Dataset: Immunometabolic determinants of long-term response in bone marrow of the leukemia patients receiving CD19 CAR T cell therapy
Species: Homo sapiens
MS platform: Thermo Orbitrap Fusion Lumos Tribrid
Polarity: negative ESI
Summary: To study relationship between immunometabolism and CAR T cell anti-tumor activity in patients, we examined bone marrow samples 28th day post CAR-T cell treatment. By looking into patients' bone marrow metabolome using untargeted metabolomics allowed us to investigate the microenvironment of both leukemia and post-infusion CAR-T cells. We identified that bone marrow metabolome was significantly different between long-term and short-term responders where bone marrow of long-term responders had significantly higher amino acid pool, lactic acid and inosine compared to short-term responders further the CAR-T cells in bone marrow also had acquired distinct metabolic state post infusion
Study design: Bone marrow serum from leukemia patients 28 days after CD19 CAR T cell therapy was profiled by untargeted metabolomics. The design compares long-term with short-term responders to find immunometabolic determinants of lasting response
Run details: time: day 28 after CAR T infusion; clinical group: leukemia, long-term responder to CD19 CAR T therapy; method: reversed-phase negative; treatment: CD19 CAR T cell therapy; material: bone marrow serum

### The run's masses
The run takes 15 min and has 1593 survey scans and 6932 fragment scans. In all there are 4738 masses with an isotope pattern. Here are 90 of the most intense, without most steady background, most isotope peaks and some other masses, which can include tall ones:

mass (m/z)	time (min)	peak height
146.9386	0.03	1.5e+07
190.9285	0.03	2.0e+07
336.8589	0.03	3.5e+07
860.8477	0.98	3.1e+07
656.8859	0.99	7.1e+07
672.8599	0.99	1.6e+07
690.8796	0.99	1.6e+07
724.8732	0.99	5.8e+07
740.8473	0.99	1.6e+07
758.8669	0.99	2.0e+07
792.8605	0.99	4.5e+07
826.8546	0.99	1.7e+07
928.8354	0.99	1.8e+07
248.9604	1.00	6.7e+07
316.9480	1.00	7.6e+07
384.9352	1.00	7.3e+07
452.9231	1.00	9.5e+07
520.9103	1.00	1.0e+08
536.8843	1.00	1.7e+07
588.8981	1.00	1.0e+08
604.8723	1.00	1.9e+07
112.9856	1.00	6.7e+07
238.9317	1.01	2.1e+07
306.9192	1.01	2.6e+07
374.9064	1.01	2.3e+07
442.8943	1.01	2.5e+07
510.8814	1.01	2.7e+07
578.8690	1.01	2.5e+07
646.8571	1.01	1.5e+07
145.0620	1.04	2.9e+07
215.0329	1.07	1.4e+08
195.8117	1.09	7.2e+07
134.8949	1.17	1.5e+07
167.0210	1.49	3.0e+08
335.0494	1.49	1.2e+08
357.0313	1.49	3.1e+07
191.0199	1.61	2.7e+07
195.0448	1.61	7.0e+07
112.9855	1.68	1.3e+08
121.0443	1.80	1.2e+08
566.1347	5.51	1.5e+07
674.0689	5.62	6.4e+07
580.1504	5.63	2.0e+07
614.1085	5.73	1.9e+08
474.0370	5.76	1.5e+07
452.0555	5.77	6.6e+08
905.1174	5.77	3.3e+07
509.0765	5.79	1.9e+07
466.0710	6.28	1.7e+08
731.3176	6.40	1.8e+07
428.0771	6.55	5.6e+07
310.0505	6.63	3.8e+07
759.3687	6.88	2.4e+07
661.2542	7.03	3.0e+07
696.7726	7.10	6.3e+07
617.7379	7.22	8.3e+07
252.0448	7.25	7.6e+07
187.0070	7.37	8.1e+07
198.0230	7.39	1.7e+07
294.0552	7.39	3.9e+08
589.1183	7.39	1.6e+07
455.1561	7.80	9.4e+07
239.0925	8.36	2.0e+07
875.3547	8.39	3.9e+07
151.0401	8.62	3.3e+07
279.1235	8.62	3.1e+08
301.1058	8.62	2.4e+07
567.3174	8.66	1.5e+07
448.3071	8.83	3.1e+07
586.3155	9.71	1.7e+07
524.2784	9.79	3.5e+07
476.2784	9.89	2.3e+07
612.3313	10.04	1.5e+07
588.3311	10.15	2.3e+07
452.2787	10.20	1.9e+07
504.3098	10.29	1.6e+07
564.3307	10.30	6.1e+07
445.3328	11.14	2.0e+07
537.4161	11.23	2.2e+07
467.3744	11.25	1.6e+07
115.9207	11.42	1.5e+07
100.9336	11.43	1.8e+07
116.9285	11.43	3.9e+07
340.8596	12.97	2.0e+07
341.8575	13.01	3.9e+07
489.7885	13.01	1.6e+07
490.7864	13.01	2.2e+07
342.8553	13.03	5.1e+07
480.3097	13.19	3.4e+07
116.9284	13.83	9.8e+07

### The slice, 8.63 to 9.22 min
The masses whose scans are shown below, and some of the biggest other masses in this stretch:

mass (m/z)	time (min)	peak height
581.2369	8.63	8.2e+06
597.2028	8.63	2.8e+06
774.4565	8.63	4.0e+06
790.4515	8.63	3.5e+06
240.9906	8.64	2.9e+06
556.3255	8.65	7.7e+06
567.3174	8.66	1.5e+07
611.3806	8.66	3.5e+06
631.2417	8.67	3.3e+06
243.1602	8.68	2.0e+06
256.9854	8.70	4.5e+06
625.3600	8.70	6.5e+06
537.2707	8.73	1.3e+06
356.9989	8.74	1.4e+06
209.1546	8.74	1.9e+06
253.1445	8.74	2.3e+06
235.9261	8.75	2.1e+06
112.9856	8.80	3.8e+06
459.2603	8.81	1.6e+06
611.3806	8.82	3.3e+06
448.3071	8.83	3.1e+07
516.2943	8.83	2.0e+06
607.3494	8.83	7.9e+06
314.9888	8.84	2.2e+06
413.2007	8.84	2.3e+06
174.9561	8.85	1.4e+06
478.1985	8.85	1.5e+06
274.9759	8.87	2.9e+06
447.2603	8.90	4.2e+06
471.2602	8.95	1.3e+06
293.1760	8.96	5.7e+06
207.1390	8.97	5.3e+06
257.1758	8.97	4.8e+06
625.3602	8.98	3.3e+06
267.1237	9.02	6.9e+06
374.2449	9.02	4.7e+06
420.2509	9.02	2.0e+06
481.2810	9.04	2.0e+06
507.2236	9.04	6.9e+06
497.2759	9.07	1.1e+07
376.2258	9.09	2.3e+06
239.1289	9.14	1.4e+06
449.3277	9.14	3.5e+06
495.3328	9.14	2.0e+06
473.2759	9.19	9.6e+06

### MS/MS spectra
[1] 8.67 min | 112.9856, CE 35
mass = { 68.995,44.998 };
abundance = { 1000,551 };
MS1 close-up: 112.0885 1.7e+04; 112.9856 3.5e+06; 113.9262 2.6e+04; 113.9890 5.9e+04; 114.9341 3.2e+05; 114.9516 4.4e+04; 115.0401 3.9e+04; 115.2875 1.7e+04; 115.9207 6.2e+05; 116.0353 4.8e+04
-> [M-H]- of C2HF3O2, probably Trifluoroacetic acid, O=C(O)C(F)(F)F. (p = 0.81). Class: Carboxylic acids and derivatives.
Peak assignments: m/z 68.995 CF3- loss of CO2
Ranked candidates for C2HF3O2 [M-H]-: Trifluoroacetic acid, O=C(O)C(F)(F)F (0.81) | not listed (0.19)

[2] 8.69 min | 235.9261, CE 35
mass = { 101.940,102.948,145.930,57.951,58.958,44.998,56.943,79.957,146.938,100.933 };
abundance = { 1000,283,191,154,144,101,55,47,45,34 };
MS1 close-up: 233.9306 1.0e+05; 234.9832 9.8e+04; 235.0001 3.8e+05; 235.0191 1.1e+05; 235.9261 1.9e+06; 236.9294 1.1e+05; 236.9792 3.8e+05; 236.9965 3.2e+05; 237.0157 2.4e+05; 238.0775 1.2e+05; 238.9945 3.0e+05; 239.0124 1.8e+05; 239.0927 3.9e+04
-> Reads as inorganic or metal-containing ion. (p = 0.80)

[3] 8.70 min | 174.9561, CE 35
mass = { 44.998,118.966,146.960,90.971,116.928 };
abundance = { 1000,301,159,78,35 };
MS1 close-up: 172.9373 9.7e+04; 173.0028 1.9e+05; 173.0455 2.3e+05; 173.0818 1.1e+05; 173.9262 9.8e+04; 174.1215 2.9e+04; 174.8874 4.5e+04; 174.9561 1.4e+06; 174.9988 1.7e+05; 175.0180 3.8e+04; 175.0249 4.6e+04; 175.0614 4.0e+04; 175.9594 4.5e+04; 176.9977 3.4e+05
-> Reads as inorganic or metal-containing ion. (p = 0.80)

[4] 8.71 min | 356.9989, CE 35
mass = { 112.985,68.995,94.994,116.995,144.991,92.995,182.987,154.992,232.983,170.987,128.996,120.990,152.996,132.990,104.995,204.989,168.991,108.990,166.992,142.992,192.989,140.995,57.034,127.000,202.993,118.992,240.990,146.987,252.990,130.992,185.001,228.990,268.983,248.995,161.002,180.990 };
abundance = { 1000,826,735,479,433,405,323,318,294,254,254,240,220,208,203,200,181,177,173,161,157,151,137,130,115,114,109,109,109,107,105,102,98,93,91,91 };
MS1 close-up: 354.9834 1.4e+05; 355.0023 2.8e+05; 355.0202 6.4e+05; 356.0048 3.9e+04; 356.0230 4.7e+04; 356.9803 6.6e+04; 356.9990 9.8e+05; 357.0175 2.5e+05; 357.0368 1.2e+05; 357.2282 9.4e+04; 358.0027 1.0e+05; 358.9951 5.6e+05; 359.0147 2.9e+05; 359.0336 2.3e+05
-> Formula: undetermined. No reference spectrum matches.

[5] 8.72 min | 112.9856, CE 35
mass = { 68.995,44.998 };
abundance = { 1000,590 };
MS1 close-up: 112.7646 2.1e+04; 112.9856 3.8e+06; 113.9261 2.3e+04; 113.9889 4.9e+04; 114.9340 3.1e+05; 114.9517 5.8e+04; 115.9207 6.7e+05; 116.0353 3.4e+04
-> [M-H]- of C2HF3O2, probably Trifluoroacetic acid, O=C(O)C(F)(F)F. (p = 0.81).
Peak assignments: m/z 68.995 CF3- loss of CO2
Ranked candidates for C2HF3O2 [M-H]-: Trifluoroacetic acid, O=C(O)C(F)(F)F (0.81) | not listed (0.19)

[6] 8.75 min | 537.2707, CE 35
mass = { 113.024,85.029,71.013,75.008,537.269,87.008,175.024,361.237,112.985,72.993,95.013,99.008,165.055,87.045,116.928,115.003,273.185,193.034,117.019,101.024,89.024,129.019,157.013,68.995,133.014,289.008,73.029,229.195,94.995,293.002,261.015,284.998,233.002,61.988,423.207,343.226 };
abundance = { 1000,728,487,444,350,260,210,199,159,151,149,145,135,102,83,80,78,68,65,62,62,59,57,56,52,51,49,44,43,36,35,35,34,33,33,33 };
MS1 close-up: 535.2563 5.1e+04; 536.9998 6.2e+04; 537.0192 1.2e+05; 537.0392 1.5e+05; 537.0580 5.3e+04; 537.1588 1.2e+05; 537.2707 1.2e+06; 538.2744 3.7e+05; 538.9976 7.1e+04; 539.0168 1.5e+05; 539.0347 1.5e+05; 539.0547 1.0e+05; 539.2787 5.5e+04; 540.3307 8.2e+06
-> Ion C28H41O10-, likely [M-H]- of C28H42O10; structure open. (p = 0.93).
Peak assignments: m/z 71.013 C3H3O2- | m/z 72.993 C2HO3- | m/z 73.029 C3H5O2- | m/z 75.008 C2H3O3- | m/z 85.029 C4H5O2- | m/z 87.008 C3H3O3- | m/z 87.045 C4H7O2- | m/z 89.024 C3H5O3- | m/z 95.013 C5H3O2- | m/z 99.008 C4H3O3- | m/z 101.024 C4H5O3- | m/z 113.024 C5H5O3- | m/z 115.003 C4H3O4- | m/z 117.019 C4H5O4- | m/z 129.019 C5H5O4- | m/z 133.014 C4H5O5- | m/z 157.013 C6H5O5- | m/z 165.055 C9H9O3- | m/z 175.024 C6H7O6- | m/z 193.034 C6H9O7- | m/z 229.195 C17H25- | m/z 273.185 C18H25O2- | m/z 361.237 C22H33O4- | m/z 537.269 precursor

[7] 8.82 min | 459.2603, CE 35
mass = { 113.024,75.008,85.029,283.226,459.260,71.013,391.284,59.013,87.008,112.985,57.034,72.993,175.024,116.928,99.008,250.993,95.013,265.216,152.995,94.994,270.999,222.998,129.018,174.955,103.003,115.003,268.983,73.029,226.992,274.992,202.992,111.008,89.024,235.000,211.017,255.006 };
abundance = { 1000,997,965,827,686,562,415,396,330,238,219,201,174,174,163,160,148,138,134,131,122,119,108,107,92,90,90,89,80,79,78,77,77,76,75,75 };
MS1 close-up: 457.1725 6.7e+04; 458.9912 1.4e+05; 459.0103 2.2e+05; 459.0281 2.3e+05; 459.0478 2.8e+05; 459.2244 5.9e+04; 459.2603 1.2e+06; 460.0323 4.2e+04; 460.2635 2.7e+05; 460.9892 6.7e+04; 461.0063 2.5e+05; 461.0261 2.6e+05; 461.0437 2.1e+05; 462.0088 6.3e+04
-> Ion formula probably C23H39O9-. (p = 0.81).
Peak assignments: m/z 57.034 C3H5O- | m/z 59.013 C2H3O2- | m/z 71.013 C3H3O2- | m/z 72.993 C2HO3- | m/z 73.029 C3H5O2- | m/z 75.008 C2H3O3- | m/z 85.029 C4H5O2- | m/z 87.008 C3H3O3- | m/z 89.024 C3H5O3- | m/z 95.013 C5H3O2- | m/z 99.008 C4H3O3- | m/z 103.003 C3H3O4- | m/z 111.008 C5H3O3- | m/z 113.024 C5H5O3- | m/z 115.003 C4H3O4- | m/z 129.018 C5H5O4- | m/z 175.024 C6H7O6- | m/z 265.216 C17H29O2- | m/z 283.226 C17H31O3- | m/z 459.260 precursor

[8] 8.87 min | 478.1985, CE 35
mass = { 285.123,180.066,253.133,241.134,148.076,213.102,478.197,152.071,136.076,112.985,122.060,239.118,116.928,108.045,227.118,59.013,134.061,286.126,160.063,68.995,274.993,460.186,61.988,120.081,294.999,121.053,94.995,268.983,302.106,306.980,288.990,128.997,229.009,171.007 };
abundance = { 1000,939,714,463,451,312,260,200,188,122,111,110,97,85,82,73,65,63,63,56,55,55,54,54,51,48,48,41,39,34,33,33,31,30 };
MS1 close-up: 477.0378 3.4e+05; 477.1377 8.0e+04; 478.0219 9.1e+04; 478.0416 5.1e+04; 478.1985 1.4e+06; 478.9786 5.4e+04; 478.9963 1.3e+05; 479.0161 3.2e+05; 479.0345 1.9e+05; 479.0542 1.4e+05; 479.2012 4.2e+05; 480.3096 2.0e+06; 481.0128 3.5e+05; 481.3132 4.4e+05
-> Ion C26H28N3O6-, likely [M-H]- of C26H29N3O6; structure open. (p = 0.99). Class: Tetrapyrroles and derivatives.
Peak assignments: m/z 59.013 C2H3O2- | m/z 108.045 C6H6NO- | m/z 120.081 C8H10N- | m/z 122.060 C7H8NO- | m/z 134.061 C8H8NO- | m/z 136.076 C8H10NO- | m/z 148.076 C9H10NO- | m/z 152.071 C8H10NO2- | m/z 180.066 C9H10NO3- | m/z 213.102 C13H13N2O- | m/z 227.118 C14H15N2O- | m/z 239.118 C15H15N2O- | m/z 241.134 C15H17N2O- | m/z 253.133 C16H17N2O- | m/z 285.123 C16H17N2O3- | m/z 460.186 C26H26N3O5- loss of H2O | m/z 478.197 precursor
Ranked candidates for C26H29N3O6 [M-H]-: C=CC1=C(C)C(=Cc2[nH]c(Cc3[nH]c(C=O)c(C)c3CCC(=O)O)c(CCC(=O)O)c2C)NC1=O (0.11) | C=CC1=C(C)C(=O)NC1=Cc1[nH]c(Cc2[nH]c(C=O)c(C)c2CCC(=O)O)c(CCC(=O)O)c1C (0.08) | not listed (0.81)

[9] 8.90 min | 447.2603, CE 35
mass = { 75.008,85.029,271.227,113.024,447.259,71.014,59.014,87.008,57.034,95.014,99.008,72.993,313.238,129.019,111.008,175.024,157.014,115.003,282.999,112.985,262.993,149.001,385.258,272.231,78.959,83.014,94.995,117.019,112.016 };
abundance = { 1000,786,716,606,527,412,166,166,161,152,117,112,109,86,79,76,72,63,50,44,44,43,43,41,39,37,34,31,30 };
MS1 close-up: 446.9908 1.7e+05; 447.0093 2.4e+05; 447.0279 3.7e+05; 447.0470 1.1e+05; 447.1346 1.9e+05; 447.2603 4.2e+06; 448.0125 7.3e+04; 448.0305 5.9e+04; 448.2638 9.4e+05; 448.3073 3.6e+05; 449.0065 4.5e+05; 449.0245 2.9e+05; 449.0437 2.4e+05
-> Composition C22H39O9-; not identified further. (p = 1.00). Class: Fatty Acyls.
Peak assignments: m/z 57.034 C3H5O- | m/z 59.014 C2H3O2- | m/z 71.014 C3H3O2- | m/z 72.993 C2HO3- | m/z 75.008 C2H3O3- | m/z 85.029 C4H5O2- | m/z 87.008 C3H3O3- | m/z 95.014 C5H3O2- | m/z 99.008 C4H3O3- | m/z 111.008 C5H3O3- | m/z 113.024 C5H5O3- | m/z 115.003 C4H3O4- | m/z 129.019 C5H5O4- | m/z 157.014 C6H5O5- | m/z 175.024 C6H7O6- | m/z 271.227 C16H31O3- | m/z 385.258 C21H37O6- loss of CH2O3 | m/z 447.259 precursor

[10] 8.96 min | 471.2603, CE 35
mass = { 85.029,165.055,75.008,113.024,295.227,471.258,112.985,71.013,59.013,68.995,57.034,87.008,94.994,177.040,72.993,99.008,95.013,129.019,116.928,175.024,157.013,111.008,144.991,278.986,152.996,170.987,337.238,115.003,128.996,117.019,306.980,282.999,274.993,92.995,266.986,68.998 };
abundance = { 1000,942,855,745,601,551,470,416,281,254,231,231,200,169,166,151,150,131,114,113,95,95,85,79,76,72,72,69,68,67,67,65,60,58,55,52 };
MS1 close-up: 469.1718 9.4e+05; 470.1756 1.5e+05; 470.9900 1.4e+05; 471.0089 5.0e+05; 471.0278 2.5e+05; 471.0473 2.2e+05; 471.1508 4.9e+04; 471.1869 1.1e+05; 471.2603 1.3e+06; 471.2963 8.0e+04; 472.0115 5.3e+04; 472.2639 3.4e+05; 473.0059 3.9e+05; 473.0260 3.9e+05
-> Ion formula probably C24H39O9-. (p = 0.81) The spectrum may be mixed.
Peak assignments: m/z 57.034 C3H5O- | m/z 59.013 C2H3O2- | m/z 68.998 C3HO2- | m/z 71.013 C3H3O2- | m/z 72.993 C2HO3- | m/z 75.008 C2H3O3- | m/z 85.029 C4H5O2- | m/z 87.008 C3H3O3- | m/z 95.013 C5H3O2- | m/z 99.008 C4H3O3- | m/z 111.008 C5H3O3- | m/z 113.024 C5H5O3- | m/z 115.003 C4H3O4- | m/z 117.019 C4H5O4- | m/z 129.019 C5H5O4- | m/z 157.013 C6H5O5- | m/z 165.055 C9H9O3- | m/z 175.024 C6H7O6- | m/z 177.040 C6H9O6- | m/z 295.227 C18H31O3- | m/z 471.258 precursor

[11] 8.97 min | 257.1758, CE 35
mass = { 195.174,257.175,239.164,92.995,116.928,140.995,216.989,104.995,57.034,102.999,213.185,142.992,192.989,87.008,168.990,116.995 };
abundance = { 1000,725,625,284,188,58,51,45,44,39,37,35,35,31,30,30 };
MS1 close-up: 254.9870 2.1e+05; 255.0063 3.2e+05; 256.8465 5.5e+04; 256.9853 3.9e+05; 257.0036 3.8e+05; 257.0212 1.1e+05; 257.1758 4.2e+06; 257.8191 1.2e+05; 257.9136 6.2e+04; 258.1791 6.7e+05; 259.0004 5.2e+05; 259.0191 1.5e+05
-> Ion C14H25O4-, likely [M-H]- of C14H26O4; structure open. (p = 0.93).
Peak assignments: m/z 57.034 C3H5O- | m/z 195.174 C13H23O- loss of CH2O3 | m/z 239.164 C14H23O3- loss of H2O | m/z 257.175 precursor

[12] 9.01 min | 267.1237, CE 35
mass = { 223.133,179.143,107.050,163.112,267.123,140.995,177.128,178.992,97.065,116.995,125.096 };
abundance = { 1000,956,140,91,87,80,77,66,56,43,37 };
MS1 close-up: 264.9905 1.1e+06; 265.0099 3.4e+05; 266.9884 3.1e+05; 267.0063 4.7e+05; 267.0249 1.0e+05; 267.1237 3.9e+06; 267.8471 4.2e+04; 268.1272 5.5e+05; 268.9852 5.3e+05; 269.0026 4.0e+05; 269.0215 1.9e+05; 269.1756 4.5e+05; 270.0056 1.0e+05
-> Ion C14H19O5-, likely [M-H]- of C14H20O5; structure open. (p = 0.92).
Peak assignments: m/z 97.065 C6H9O- | m/z 107.050 C7H7O- | m/z 163.112 C11H15O- | m/z 177.128 C12H17O- loss of C2H2O4 | m/z 179.143 C12H19O- loss of C2O4 | m/z 223.133 C13H19O3- loss of CO2 | m/z 267.123 precursor
Ranked candidates for C14H20O5 [M-H]-: CCCCCc1oc(CCC(=O)O)c(C(=O)O)c1C (0.43) | 2-(2-carboxyethyl)-4,5-dipropylfuran-3-carboxylic acid, CCCc1oc(CCC(=O)O)c(C(=O)O)c1CCC (0.04) | not listed (0.53)

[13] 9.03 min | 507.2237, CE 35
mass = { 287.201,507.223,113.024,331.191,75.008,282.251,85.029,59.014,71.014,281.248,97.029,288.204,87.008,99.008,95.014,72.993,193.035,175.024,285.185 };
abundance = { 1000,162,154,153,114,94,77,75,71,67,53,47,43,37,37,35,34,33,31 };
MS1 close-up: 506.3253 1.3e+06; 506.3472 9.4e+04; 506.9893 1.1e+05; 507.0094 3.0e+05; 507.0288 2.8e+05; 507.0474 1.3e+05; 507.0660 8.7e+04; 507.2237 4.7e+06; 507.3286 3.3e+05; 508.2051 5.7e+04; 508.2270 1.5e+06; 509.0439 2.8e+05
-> Ion C26H35O10-, likely [M-H]- of C26H36O10; structure open. (p = 0.98).
Peak assignments: m/z 59.014 C2H3O2- | m/z 71.014 C3H3O2- | m/z 75.008 C2H3O3- | m/z 85.029 C4H5O2- | m/z 87.008 C3H3O3- | m/z 97.029 C5H5O2- | m/z 113.024 C5H5O3- | m/z 287.201 C19H27O2- | m/z 507.223 precursor

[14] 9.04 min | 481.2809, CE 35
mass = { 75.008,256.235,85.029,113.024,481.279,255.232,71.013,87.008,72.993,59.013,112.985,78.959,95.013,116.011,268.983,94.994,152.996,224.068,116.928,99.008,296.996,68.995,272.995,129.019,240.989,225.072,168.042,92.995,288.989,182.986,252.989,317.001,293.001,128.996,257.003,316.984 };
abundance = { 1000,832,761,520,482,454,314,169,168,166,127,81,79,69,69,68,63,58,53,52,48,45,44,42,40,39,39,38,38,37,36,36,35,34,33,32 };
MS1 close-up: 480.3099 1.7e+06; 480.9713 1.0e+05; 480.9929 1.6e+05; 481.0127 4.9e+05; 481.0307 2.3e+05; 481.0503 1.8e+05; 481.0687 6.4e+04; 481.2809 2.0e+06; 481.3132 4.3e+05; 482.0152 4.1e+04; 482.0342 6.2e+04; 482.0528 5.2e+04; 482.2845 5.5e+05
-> Ion C26H41O8-, likely [M-H]- of C26H42O8; structure open. (p = 0.93).
Peak assignments: m/z 59.013 C2H3O2- | m/z 71.013 C3H3O2- | m/z 72.993 C2HO3- | m/z 75.008 C2H3O3- | m/z 85.029 C4H5O2- | m/z 87.008 C3H3O3- | m/z 95.013 C5H3O2- | m/z 99.008 C4H3O3- | m/z 113.024 C5H5O3- | m/z 129.019 C5H5O4- | m/z 255.232 C16H31O2- | m/z 481.279 precursor

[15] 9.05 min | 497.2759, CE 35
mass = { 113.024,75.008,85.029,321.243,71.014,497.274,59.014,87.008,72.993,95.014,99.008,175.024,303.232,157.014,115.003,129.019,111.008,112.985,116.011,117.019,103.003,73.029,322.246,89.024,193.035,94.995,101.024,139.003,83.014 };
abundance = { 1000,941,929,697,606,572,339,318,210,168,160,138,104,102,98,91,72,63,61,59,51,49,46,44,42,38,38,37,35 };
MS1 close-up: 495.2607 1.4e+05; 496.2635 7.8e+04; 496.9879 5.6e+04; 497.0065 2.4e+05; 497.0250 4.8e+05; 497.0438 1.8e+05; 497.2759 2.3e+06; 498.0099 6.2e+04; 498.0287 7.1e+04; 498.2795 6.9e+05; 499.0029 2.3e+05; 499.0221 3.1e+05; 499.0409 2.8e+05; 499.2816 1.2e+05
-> Ion C26H41O9-, likely [M-H]- of C26H42O9; structure open. (p = 0.94).
Peak assignments: m/z 59.014 C2H3O2- | m/z 71.014 C3H3O2- | m/z 72.993 C2HO3- | m/z 73.029 C3H5O2- | m/z 75.008 C2H3O3- | m/z 85.029 C4H5O2- | m/z 87.008 C3H3O3- | m/z 89.024 C3H5O3- | m/z 95.014 C5H3O2- | m/z 99.008 C4H3O3- | m/z 103.003 C3H3O4- | m/z 111.008 C5H3O3- | m/z 113.024 C5H5O3- | m/z 115.003 C4H3O4- | m/z 117.019 C4H5O4- | m/z 129.019 C5H5O4- | m/z 157.014 C6H5O5- | m/z 175.024 C6H7O6- | m/z 193.035 C6H9O7- | m/z 303.232 C20H31O2- | m/z 321.243 C20H33O3- | m/z 497.274 precursor

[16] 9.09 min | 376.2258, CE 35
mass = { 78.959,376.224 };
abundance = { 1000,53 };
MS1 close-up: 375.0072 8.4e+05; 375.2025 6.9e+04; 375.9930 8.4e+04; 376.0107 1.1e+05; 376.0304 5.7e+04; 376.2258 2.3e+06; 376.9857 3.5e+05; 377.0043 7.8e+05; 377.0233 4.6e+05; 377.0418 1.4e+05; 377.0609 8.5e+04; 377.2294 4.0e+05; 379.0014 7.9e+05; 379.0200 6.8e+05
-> Ion C18H35NO5P-, likely [M-H]- of C18H36NO5P; structure open. (p = 0.98). Class: Organic phosphoric acids and derivatives.
Peak assignments: m/z 78.959 O3P- | m/z 376.224 precursor

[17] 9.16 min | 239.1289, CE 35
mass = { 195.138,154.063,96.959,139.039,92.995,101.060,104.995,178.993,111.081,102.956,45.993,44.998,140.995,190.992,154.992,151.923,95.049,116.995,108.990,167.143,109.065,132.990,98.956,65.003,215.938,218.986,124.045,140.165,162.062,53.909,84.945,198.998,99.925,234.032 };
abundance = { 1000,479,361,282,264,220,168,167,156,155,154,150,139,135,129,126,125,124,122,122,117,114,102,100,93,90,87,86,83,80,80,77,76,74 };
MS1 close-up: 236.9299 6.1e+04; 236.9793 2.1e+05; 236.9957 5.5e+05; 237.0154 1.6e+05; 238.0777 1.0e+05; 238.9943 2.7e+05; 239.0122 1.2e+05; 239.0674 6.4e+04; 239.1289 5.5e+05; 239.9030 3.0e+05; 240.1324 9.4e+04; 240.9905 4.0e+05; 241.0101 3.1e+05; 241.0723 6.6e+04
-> Ion C13H19O4-, likely [M-H]- of C13H20O4; structure open. (p = 0.95).
Peak assignments: m/z 44.998 CHO2- | m/z 65.003 C4HO- | m/z 95.049 C6H7O- | m/z 101.060 C5H9O2- | m/z 109.065 C7H9O- | m/z 111.081 C7H11O- | m/z 139.039 C7H7O3- | m/z 154.063 C8H10O3-• | m/z 167.143 C11H19O- loss of C2O3 | m/z 195.138 C12H19O2- loss of CO2

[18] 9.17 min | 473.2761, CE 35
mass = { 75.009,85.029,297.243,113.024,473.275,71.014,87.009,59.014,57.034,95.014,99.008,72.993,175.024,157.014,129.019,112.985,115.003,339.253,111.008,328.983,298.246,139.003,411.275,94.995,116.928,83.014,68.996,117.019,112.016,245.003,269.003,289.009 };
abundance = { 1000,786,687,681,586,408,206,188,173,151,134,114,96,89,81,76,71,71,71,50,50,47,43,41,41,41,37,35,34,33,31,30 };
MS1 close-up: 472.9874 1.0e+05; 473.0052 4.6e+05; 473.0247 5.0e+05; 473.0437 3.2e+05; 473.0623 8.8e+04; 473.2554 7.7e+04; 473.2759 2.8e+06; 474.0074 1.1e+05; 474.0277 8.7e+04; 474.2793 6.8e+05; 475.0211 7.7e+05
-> Ion C24H41O9-, likely [M-H]- of C24H42O9; structure open. (p = 0.94).
Peak assignments: m/z 57.034 C3H5O- | m/z 59.014 C2H3O2- | m/z 71.014 C3H3O2- | m/z 72.993 C2HO3- | m/z 75.009 C2H3O3- | m/z 83.014 C4H3O2- | m/z 85.029 C4H5O2- | m/z 87.009 C3H3O3- | m/z 95.014 C5H3O2- | m/z 99.008 C4H3O3- | m/z 111.008 C5H3O3- | m/z 113.024 C5H5O3- | m/z 115.003 C4H3O4- | m/z 129.019 C5H5O4- | m/z 157.014 C6H5O5- | m/z 175.024 C6H7O6- | m/z 473.275 precursor

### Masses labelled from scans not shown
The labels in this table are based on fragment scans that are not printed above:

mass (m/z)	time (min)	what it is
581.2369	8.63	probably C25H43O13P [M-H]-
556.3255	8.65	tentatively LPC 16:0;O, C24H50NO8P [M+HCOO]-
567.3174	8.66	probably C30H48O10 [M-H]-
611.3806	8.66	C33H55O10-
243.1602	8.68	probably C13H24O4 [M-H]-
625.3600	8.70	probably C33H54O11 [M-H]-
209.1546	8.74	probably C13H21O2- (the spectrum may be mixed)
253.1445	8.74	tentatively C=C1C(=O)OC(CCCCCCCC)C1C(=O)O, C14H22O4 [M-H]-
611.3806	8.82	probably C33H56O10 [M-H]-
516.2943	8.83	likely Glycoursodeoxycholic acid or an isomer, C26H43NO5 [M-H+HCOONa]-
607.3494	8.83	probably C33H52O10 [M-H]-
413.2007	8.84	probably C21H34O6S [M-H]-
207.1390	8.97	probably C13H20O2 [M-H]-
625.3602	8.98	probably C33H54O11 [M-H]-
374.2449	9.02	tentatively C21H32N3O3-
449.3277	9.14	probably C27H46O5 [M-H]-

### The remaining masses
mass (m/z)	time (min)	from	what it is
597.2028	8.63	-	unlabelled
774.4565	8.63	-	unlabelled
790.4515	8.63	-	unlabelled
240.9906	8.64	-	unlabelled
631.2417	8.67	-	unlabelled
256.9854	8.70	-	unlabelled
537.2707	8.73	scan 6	probably C28H42O10 [M-H]-
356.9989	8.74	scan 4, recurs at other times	unlabelled (perhaps background, or a peak's tail)
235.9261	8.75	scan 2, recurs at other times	probably an inorganic or metal-containing ion (perhaps background, or a peak's tail)
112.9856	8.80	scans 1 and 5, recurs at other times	likely Trifluoroacetic acid, C2HF3O2 [M-H]-, usually a lab contaminant (perhaps background, or a peak's tail)
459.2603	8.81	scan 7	tentatively C23H39O9-
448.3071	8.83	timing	probably [M-H]- of the molecule that gives 516.2943 (likely Glycoursodeoxycholic acid or an isomer)
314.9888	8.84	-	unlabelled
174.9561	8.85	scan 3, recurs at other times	probably an inorganic or metal-containing ion (perhaps background, or a peak's tail)
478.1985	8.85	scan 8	probably C26H29N3O6 [M-H]-
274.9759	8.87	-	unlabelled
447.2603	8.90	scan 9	C22H39O9-
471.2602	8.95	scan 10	tentatively C24H39O9- (the spectrum may be mixed)
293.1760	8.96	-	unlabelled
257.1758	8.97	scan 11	probably C14H26O4 [M-H]-
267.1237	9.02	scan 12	probably C14H20O5 [M-H]-
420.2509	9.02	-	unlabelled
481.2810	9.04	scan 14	probably C26H42O8 [M-H]-
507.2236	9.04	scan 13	probably C26H36O10 [M-H]-
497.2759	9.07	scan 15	probably C26H42O9 [M-H]-
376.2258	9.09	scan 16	probably C18H36NO5P [M-H]-
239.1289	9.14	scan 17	probably C13H20O4 [M-H]-
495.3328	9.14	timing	probably [M+HCOO]- of the molecule that gives 449.3277 (C27H46O5)
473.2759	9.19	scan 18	probably C24H42O9 [M-H]-

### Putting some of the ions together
- At 8.83 min, 2 masses probably come from one molecule, likely Glycoursodeoxycholic acid or an isomer (C26H43NO5): 516.2943 [M-H+HCOONa]- and 448.3071 [M-H]-.
- At 9.14 min, 2 masses probably come from one molecule, C27H46O5: 449.3277 [M-H]- and 495.3328 [M+HCOO]-.